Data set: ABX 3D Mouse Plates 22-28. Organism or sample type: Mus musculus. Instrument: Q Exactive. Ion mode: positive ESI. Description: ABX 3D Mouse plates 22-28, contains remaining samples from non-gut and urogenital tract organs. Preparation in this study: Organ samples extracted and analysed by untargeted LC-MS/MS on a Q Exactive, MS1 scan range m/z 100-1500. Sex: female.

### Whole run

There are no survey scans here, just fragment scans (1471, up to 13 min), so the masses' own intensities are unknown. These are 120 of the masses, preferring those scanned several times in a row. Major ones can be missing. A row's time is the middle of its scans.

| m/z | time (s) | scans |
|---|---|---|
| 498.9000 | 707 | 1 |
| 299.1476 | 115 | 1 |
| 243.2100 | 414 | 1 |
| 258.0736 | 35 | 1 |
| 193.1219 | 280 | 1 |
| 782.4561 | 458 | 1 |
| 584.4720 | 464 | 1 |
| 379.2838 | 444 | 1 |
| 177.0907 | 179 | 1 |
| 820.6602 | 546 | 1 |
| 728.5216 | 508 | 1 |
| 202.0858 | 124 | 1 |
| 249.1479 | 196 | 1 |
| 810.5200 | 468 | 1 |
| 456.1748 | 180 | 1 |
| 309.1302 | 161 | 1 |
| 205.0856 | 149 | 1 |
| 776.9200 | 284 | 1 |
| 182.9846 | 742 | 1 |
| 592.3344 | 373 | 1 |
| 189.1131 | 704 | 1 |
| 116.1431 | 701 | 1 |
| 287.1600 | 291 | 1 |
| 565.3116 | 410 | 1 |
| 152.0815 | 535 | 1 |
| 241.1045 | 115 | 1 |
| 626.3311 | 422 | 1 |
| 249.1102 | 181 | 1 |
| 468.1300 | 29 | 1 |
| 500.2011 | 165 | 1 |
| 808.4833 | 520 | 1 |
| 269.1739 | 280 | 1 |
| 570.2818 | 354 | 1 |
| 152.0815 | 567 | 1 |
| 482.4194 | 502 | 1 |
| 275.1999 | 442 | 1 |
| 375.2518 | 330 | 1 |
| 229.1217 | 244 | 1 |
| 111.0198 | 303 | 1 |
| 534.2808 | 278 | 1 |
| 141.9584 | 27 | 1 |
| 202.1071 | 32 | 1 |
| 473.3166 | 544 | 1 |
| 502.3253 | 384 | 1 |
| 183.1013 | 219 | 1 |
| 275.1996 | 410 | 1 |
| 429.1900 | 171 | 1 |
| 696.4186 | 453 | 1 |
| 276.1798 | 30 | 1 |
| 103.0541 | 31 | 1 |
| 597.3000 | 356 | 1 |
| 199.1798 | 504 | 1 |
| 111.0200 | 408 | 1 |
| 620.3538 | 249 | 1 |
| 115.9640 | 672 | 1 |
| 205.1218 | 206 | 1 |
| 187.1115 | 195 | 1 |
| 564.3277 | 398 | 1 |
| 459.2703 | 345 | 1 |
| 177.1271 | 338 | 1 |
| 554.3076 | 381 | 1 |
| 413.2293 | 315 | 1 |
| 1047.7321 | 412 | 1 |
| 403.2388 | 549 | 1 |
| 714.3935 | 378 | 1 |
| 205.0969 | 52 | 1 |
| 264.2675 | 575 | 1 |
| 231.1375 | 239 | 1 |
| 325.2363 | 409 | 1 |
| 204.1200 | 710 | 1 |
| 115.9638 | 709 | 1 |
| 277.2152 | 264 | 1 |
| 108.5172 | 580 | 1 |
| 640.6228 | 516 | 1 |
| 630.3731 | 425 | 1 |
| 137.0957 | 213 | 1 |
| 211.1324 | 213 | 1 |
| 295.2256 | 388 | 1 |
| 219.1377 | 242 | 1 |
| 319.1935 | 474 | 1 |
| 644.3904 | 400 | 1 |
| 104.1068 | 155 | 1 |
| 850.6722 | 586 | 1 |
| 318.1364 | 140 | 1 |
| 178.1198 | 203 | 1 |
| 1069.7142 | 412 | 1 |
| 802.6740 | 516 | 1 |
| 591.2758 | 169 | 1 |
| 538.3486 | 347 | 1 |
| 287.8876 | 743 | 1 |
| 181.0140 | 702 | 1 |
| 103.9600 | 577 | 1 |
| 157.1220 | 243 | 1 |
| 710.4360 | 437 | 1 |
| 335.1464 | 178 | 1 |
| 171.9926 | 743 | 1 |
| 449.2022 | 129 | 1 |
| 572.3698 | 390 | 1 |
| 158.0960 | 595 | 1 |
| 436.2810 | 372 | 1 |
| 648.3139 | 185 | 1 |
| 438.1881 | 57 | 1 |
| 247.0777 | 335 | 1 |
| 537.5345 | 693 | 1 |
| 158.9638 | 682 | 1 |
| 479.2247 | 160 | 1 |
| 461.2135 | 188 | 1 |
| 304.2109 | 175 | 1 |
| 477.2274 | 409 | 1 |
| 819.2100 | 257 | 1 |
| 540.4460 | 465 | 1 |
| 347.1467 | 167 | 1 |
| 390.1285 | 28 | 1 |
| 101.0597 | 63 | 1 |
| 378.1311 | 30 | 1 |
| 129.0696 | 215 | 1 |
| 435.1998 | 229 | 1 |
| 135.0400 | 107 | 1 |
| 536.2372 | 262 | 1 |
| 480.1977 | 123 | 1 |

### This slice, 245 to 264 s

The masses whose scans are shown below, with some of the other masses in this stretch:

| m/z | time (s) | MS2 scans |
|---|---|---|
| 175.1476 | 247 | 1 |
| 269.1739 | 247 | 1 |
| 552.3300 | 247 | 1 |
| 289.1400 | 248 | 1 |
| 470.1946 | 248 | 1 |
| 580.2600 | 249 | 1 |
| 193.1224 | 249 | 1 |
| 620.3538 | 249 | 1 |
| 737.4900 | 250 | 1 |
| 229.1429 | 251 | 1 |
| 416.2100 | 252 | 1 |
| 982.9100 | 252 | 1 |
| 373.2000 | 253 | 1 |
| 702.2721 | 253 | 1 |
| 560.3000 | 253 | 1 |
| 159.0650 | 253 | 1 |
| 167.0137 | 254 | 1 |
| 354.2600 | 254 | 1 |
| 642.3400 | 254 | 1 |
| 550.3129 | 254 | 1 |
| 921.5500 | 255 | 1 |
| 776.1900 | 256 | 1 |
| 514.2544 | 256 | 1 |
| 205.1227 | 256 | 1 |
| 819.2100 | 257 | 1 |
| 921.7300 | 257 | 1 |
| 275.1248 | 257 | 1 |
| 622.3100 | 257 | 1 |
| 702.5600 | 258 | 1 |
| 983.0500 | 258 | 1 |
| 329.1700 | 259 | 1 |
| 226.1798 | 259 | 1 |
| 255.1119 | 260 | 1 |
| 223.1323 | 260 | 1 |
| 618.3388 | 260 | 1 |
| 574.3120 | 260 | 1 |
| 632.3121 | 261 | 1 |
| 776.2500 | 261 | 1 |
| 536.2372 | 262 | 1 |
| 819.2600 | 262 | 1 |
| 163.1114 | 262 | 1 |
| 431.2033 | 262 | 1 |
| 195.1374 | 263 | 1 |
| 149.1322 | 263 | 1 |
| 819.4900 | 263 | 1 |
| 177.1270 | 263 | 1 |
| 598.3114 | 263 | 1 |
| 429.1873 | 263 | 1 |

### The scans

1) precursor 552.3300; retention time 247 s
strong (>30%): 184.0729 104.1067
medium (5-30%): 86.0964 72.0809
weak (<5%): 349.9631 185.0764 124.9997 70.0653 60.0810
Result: A weak lead: LPC 18:2;O2, C26H50NO9P, [M+H]+. Estimated probability 0.91.
Peaks:
- 72.0809 = C4H10N+
- 86.0964 = C5H12N+
- 104.1067 = C5H14NO+
- 124.9997 = C2H6O4P+
- 184.0729 = C5H15NO4P+

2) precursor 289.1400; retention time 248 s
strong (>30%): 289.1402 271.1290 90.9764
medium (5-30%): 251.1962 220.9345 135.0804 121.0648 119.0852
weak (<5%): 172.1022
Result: Composition C15H22NaO4+; not identified further. Estimated probability 0.90.
Peaks:
- 119.0852 = C9H11+
- 121.0648 = C8H9O+
- 135.0804 = C9H11O+
- 271.1290 = C15H20NaO3+ (H2O lost)
- 289.1402 = C15H22NaO4+ (precursor)

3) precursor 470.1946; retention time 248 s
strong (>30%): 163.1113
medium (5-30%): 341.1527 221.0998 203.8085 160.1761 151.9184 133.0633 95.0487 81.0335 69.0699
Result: Small ions: 163.1113 C11H15O+, 95.0487 C6H7O+, 81.0335 C5H5O+, 69.0699 C5H9+. Candidate ion formulas, none certain: C21H32N3O7S+, score 0.30.

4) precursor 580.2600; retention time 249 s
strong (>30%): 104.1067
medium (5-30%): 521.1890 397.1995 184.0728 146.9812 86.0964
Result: Small ions: 104.1067 C5H14NO+, 86.0964 C5H12N+. Commonly read as 104.1067 (choline), though other structures fit.

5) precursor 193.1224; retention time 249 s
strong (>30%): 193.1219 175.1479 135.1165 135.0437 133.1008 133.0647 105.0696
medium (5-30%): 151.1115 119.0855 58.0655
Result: [M+H-H2O]+ of C12H18O3; a weak lead is Jasmonic acid, CCC=CCC1C(=O)CCC1CC(=O)O or something close to it. Estimated probability 0.63.
Peaks:
- 105.0696 = C8H9+ (C4H8O2 lost)
- 119.0855 = C9H11+ (C3H6O2 lost)
- 133.0647 = C9H9O+ (C3H8O lost)
- 133.1008 = C10H13+ (C2H4O2 lost)
- 135.0437 = C8H7O2+ (C4H10 lost)
- 135.1165 = C10H15+ (C2H2O2 lost)
- 151.1115 = C10H15O+ (C2H2O lost)
- 193.1219 = C12H17O2+ (precursor)
Candidates for C12H18O3 [M+H-H2O]+, with the chance of each:
- Jasmonic acid, CCC=CCC1C(=O)CCC1CC(=O)O 27%
- none of these 73%

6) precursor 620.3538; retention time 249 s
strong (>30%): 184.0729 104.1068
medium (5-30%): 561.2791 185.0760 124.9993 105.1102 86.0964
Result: Tentative composition C30H55NO10P+. This scan alone may not settle the call. Estimated probability 0.73.
Peaks:
- 86.0964 = C5H12N+
- 104.1068 = C5H14NO+
- 124.9993 = C2H6O4P+
- 184.0729 = C5H15NO4P+
- 561.2791 = C27H46O10P+ (C3H9N lost)

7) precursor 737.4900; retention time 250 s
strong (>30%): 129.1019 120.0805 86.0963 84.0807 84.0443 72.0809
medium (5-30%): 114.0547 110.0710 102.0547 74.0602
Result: Small ions: 129.1019 C6H13N2O+, 120.0805 C8H10N+, 114.0547 C5H8NO2+, 110.0710 C5H8N3+, 102.0547 C4H8NO2+, 86.0963 C5H12N+, 84.0807 C5H10N+, 84.0443 C4H6NO+, 74.0602 C3H8NO+, 72.0809 C4H10N+. Commonly read as 120.0805 (phenylalanine immonium), 110.0710 (histidine immonium), 86.0963 (leucine or isoleucine immonium), though other structures fit.

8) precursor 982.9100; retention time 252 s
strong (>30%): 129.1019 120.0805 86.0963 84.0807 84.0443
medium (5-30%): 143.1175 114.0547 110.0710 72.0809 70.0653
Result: Small ions: 143.1175 C7H15N2O+, 129.1019 C6H13N2O+, 120.0805 C8H10N+, 114.0547 C5H8NO2+, 110.0710 C5H8N3+, 86.0963 C5H12N+, 84.0807 C5H10N+, 84.0443 C4H6NO+, 72.0809 C4H10N+, 70.0653 C4H8N+. Commonly read as 120.0805 (phenylalanine immonium), 110.0710 (histidine immonium), 86.0963 (leucine or isoleucine immonium), though other structures fit.

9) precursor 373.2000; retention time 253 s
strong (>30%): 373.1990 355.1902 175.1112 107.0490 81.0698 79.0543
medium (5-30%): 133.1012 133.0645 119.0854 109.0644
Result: Composition C22H29O5+; not identified further. Estimated probability 1.00.
Peaks:
- 79.0543 = C6H7+
- 81.0698 = C6H9+
- 107.0490 = C7H7O+
- 109.0644 = C7H9O+
- 119.0854 = C9H11+
- 133.0645 = C9H9O+
- 133.1012 = C10H13+
- 175.1112 = C12H15O+
- 355.1902 = C22H27O4+ (H2O lost)
- 373.1990 = C22H29O5+ (precursor)

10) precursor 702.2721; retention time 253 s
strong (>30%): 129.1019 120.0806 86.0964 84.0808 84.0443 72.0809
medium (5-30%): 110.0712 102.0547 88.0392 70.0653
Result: Small ions: 129.1019 C6H13N2O+, 120.0806 C8H10N+, 110.0712 C5H8N3+, 102.0547 C4H8NO2+, 88.0392 C3H6NO2+, 86.0964 C5H12N+, 84.0808 C5H10N+, 84.0443 C4H6NO+, 72.0809 C4H10N+, 70.0653 C4H8N+. Commonly read as 120.0806 (phenylalanine immonium), 110.0712 (histidine immonium), 84.0808 (lysine or pipecolate immonium), though other structures fit.

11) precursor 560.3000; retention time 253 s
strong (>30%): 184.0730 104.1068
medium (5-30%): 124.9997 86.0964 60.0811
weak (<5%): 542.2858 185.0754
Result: Small ions: 104.1068 C5H14NO+, 86.0964 C5H12N+, 60.0811 C3H10N+. Commonly read as 104.1068 (choline), though other structures fit. Candidate ion formulas, none certain: C24H51NO9PS+, score 0.19.

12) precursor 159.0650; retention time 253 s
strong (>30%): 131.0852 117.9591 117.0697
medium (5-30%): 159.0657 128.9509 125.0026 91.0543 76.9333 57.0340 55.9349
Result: Tentative composition C7H11O4+. This scan alone may not settle the call.

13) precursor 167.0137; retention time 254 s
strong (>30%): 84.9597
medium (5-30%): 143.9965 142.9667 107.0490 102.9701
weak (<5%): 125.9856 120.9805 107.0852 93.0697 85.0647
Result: Likely inorganic or metal-containing ion. Estimated probability 0.80.

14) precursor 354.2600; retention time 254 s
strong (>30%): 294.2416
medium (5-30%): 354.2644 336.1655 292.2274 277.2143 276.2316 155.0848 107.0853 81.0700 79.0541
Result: Tentative composition C20H36NO4+. Estimated probability 0.76.
Peaks:
- 79.0541 = C6H7+
- 81.0700 = C6H9+
- 107.0853 = C8H11+
- 155.0848 = C12H11+
- 276.2316 = C18H30NO+ (C2H6O3 lost)
- 292.2274 = C18H30NO2+ (C2H6O2 lost)
- 294.2416 = C18H32NO2+ (C2H4O2 lost)
- 354.2644 = C20H36NO4+ (precursor)

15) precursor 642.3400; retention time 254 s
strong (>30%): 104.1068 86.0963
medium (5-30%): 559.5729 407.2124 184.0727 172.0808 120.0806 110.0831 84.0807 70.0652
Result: Small ions: 120.0806 C8H10N+, 104.1068 C5H14NO+, 86.0963 C5H12N+, 84.0807 C5H10N+, 70.0652 C4H8N+. Commonly read as 104.1068 (choline), 70.0652 (proline immonium), though other structures fit.

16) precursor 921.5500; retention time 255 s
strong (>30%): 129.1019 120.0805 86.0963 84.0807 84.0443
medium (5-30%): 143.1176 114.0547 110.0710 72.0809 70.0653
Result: Small ions: 143.1176 C7H15N2O+, 129.1019 C6H13N2O+, 120.0805 C8H10N+, 114.0547 C5H8NO2+, 110.0710 C5H8N3+, 86.0963 C5H12N+, 84.0807 C5H10N+, 84.0443 C4H6NO+, 72.0809 C4H10N+, 70.0653 C4H8N+. Commonly read as 120.0805 (phenylalanine immonium), 110.0710 (histidine immonium), 86.0963 (leucine or isoleucine immonium), though other structures fit.

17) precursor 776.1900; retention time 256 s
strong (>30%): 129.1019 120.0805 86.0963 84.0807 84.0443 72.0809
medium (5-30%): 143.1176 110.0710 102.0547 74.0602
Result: Small ions: 143.1176 C7H15N2O+, 129.1019 C6H13N2O+, 120.0805 C8H10N+, 110.0710 C5H8N3+, 102.0547 C4H8NO2+, 86.0963 C5H12N+, 84.0807 C5H10N+, 84.0443 C4H6NO+, 74.0602 C3H8NO+, 72.0809 C4H10N+. Commonly read as 120.0805 (phenylalanine immonium), 110.0710 (histidine immonium), 84.0807 (lysine or pipecolate immonium), though other structures fit.

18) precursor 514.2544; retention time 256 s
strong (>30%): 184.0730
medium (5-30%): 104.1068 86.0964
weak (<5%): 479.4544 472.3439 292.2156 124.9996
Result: Small ions: 104.1068 C5H14NO+, 86.0964 C5H12N+. Candidate ion formulas, none certain: C25H41NO8P+, score 0.45.

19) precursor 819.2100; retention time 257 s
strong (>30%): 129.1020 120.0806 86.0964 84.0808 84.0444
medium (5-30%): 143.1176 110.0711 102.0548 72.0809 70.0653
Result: Small ions: 143.1176 C7H15N2O+, 129.1020 C6H13N2O+, 120.0806 C8H10N+, 110.0711 C5H8N3+, 102.0548 C4H8NO2+, 86.0964 C5H12N+, 84.0808 C5H10N+, 84.0444 C4H6NO+, 72.0809 C4H10N+, 70.0653 C4H8N+. Commonly read as 120.0806 (phenylalanine immonium), 110.0711 (histidine immonium), 86.0964 (leucine or isoleucine immonium), though other structures fit.

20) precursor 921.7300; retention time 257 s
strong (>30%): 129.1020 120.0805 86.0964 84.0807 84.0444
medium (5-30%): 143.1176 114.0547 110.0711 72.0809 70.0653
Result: Small ions: 143.1176 C7H15N2O+, 129.1020 C6H13N2O+, 120.0805 C8H10N+, 114.0547 C5H8NO2+, 110.0711 C5H8N3+, 86.0964 C5H12N+, 84.0807 C5H10N+, 84.0444 C4H6NO+, 72.0809 C4H10N+, 70.0653 C4H8N+. Commonly read as 120.0805 (phenylalanine immonium), 110.0711 (histidine immonium), 86.0964 (leucine or isoleucine immonium), though other structures fit.

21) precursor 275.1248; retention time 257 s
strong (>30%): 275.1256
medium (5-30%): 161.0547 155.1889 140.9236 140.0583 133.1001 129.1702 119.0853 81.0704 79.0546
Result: Tentative composition C14H20NaO4+. Estimated probability 0.80.
Peaks:
- 79.0546 = C6H7+
- 81.0704 = C6H9+
- 119.0853 = C9H11+
- 133.1001 = C10H13+
- 275.1256 = C14H20NaO4+ (precursor)
Candidates for C14H20O4 [M+Na]+, with the chance of each:
- [4-(prop-2-enoyloxymethyl)cyclohexyl]methyl prop-2-enoate, C=CC(=O)OCC1CCC(COC(=O)C=C)CC1 11%
- COC(=O)C=C(C)C1CCC(C)=CC1C(=O)OC 5%
- none of these 84%

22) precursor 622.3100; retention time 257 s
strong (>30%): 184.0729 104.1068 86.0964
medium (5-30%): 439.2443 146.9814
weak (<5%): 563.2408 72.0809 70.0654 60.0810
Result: A weak lead: PC 22:5;O, C30H50NO9P, [M+Na]+. Estimated probability 0.63.
Peaks:
- 86.0964 = C5H12N+
- 104.1068 = C5H14NO+
- 146.9814 = C2H5NaO4P+

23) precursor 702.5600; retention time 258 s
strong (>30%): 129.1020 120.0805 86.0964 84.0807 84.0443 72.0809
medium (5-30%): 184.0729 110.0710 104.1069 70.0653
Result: Small ions: 129.1020 C6H13N2O+, 120.0805 C8H10N+, 110.0710 C5H8N3+, 104.1069 C5H14NO+, 86.0964 C5H12N+, 84.0807 C5H10N+, 84.0443 C4H6NO+, 72.0809 C4H10N+, 70.0653 C4H8N+. Commonly read as 120.0805 (phenylalanine immonium), 110.0710 (histidine immonium), 104.1069 (choline), though other structures fit.

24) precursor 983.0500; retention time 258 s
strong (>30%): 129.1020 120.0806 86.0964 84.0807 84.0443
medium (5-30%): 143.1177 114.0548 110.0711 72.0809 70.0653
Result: Small ions: 143.1177 C7H15N2O+, 129.1020 C6H13N2O+, 120.0806 C8H10N+, 114.0548 C5H8NO2+, 110.0711 C5H8N3+, 86.0964 C5H12N+, 84.0807 C5H10N+, 84.0443 C4H6NO+, 72.0809 C4H10N+, 70.0653 C4H8N+. Commonly read as 120.0806 (phenylalanine immonium), 110.0711 (histidine immonium), 86.0964 (leucine or isoleucine immonium), though other structures fit.

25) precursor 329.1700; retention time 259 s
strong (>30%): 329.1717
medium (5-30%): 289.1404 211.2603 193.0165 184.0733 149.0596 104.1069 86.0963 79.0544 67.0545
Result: Candidate ion formulas, none certain: C15H25N2O6+, score 0.54. The first would be C15H24N2O6 as [M+H]+. If C15H25N2O6+: fragments: 149.0596 C9H9O2+, 104.1069 C5H14NO+, 86.0963 C5H12N+, 79.0544 C6H7+, 67.0545 C5H7+.

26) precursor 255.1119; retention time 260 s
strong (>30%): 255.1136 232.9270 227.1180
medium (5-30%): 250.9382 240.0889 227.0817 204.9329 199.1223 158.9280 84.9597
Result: C15H15N2O2+; most likely C15H14N2O2 as [M+H]+. No structure assigned. This scan alone may not settle the call. Estimated probability 0.84.
Peaks:
- 199.1223 = C13H15N2+ (C2O2 lost)
- 227.0817 = C13H11N2O2+ (C2H4 lost)
- 227.1180 = C14H15N2O+ (CO lost)
- 240.0889 = C14H12N2O2+•
- 255.1136 = C15H15N2O2+ (precursor)

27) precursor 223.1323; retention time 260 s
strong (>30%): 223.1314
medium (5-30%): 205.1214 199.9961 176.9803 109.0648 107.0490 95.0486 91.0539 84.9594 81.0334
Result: Composition C13H19O3+; not identified further. Estimated probability 0.99.
Peaks:
- 81.0334 = C5H5O+
- 91.0539 = C7H7+
- 95.0486 = C6H7O+
- 107.0490 = C7H7O+
- 109.0648 = C7H9O+
- 205.1214 = C13H17O2+ (H2O lost)
- 223.1314 = C13H19O3+ (precursor)

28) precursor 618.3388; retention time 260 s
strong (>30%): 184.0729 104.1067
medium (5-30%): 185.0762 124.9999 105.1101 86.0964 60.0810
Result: C30H53NO10P+; most likely C30H52NO10P as [M+H]+. No structure assigned. Estimated probability 0.75. Class: Glycerophospholipids.
Peaks:
- 60.0810 = C3H10N+
- 86.0964 = C5H12N+
- 104.1067 = C5H14NO+
- 124.9999 = C2H6O4P+
- 184.0729 = C5H15NO4P+

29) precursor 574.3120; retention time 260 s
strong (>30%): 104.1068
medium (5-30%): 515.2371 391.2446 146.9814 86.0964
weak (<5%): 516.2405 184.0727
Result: A weak lead: LPC 18:2;O2, C26H50NO9P, [M+Na]+. Estimated probability 0.79.
Peaks:
- 86.0964 = C5H12N+
- 104.1068 = C5H14NO+
- 146.9814 = C2H5NaO4P+
- 391.2446 = C21H36NaO5+
- 515.2371 = C23H41NaO9P+ (C3H9N lost)

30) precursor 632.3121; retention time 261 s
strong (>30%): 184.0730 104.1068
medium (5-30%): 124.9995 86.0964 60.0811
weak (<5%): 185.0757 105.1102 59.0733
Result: A weak lead: LPC 24:7, C32H52NO7P, [M+K]+. Estimated probability 0.72.
Peaks:
- 60.0811 = C3H10N+
- 86.0964 = C5H12N+
- 104.1068 = C5H14NO+

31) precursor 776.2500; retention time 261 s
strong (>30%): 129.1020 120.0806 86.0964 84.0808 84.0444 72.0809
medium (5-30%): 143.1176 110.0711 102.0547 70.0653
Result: Small ions: 143.1176 C7H15N2O+, 129.1020 C6H13N2O+, 120.0806 C8H10N+, 110.0711 C5H8N3+, 102.0547 C4H8NO2+, 86.0964 C5H12N+, 84.0808 C5H10N+, 84.0444 C4H6NO+, 72.0809 C4H10N+, 70.0653 C4H8N+. Commonly read as 120.0806 (phenylalanine immonium), 110.0711 (histidine immonium), 84.0808 (lysine or pipecolate immonium), though other structures fit.

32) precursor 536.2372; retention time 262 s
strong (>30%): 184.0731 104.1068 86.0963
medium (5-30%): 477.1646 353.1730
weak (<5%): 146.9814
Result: Precursor loses C3H9N to 477.1646. Small ions: 104.1068 C5H14NO+, 86.0963 C5H12N+. Commonly read as 104.1068 (choline), though other structures fit. Candidate ion formulas, none certain: C25H40NNaO8P+, score 0.41.

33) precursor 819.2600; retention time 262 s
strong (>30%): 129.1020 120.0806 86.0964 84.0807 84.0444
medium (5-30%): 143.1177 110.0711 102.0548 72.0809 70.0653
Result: Small ions: 143.1177 C7H15N2O+, 129.1020 C6H13N2O+, 120.0806 C8H10N+, 110.0711 C5H8N3+, 102.0548 C4H8NO2+, 86.0964 C5H12N+, 84.0807 C5H10N+, 84.0444 C4H6NO+, 72.0809 C4H10N+, 70.0653 C4H8N+. Commonly read as 120.0806 (phenylalanine immonium), 110.0711 (histidine immonium), 84.0807 (lysine or pipecolate immonium), though other structures fit.

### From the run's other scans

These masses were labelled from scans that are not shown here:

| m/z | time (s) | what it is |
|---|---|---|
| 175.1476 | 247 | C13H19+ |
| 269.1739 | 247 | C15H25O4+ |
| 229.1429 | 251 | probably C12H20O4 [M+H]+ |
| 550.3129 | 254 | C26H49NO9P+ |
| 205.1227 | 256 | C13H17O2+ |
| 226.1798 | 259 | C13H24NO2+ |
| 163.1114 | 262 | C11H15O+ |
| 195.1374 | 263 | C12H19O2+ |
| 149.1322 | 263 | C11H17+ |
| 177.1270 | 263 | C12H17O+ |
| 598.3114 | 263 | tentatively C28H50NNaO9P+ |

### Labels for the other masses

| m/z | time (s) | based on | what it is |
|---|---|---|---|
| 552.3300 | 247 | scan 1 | tentatively LPC 18:2;O2, C26H50NO9P [M+H]+ |
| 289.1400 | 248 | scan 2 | C15H22NaO4+ |
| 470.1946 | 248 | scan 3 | unassigned |
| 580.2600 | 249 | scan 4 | unassigned |
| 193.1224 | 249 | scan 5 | tentatively Jasmonic acid or an isomer, C12H18O3 [M+H-H2O]+ |
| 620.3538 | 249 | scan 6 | tentatively C30H55NO10P+ |
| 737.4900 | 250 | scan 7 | unassigned |
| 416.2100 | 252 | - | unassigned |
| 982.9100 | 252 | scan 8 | unassigned |
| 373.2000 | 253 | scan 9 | C22H29O5+ |
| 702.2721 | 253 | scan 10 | unassigned |
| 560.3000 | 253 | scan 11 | unassigned |
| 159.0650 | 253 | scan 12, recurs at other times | tentatively C7H11O4+ (perhaps background, or a peak's tail) |
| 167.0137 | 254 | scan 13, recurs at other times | probably an inorganic or metal-containing ion (perhaps background, or a peak's tail) |
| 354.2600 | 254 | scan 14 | tentatively C20H36NO4+ |
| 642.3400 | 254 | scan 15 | unassigned |
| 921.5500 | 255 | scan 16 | unassigned |
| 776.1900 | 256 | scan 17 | unassigned |
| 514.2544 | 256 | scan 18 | unassigned |
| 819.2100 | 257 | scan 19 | unassigned |
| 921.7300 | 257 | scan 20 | unassigned |
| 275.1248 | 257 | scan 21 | tentatively C14H20NaO4+ |
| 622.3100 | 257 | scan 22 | tentatively PC 22:5;O, C30H50NO9P [M+Na]+ |
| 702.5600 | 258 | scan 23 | unassigned |
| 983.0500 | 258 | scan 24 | unassigned |
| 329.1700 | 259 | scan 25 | unassigned |
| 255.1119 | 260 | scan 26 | probably C15H14N2O2 [M+H]+ |
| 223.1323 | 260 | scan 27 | C13H19O3+ |
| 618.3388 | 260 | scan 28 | probably C30H52NO10P [M+H]+ |
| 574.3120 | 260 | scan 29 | tentatively LPC 18:2;O2, C26H50NO9P [M+Na]+ |
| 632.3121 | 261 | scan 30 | tentatively LPC 24:7, C32H52NO7P [M+K]+ |
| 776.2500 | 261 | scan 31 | unassigned |
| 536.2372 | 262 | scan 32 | unassigned |
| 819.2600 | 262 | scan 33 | unassigned |
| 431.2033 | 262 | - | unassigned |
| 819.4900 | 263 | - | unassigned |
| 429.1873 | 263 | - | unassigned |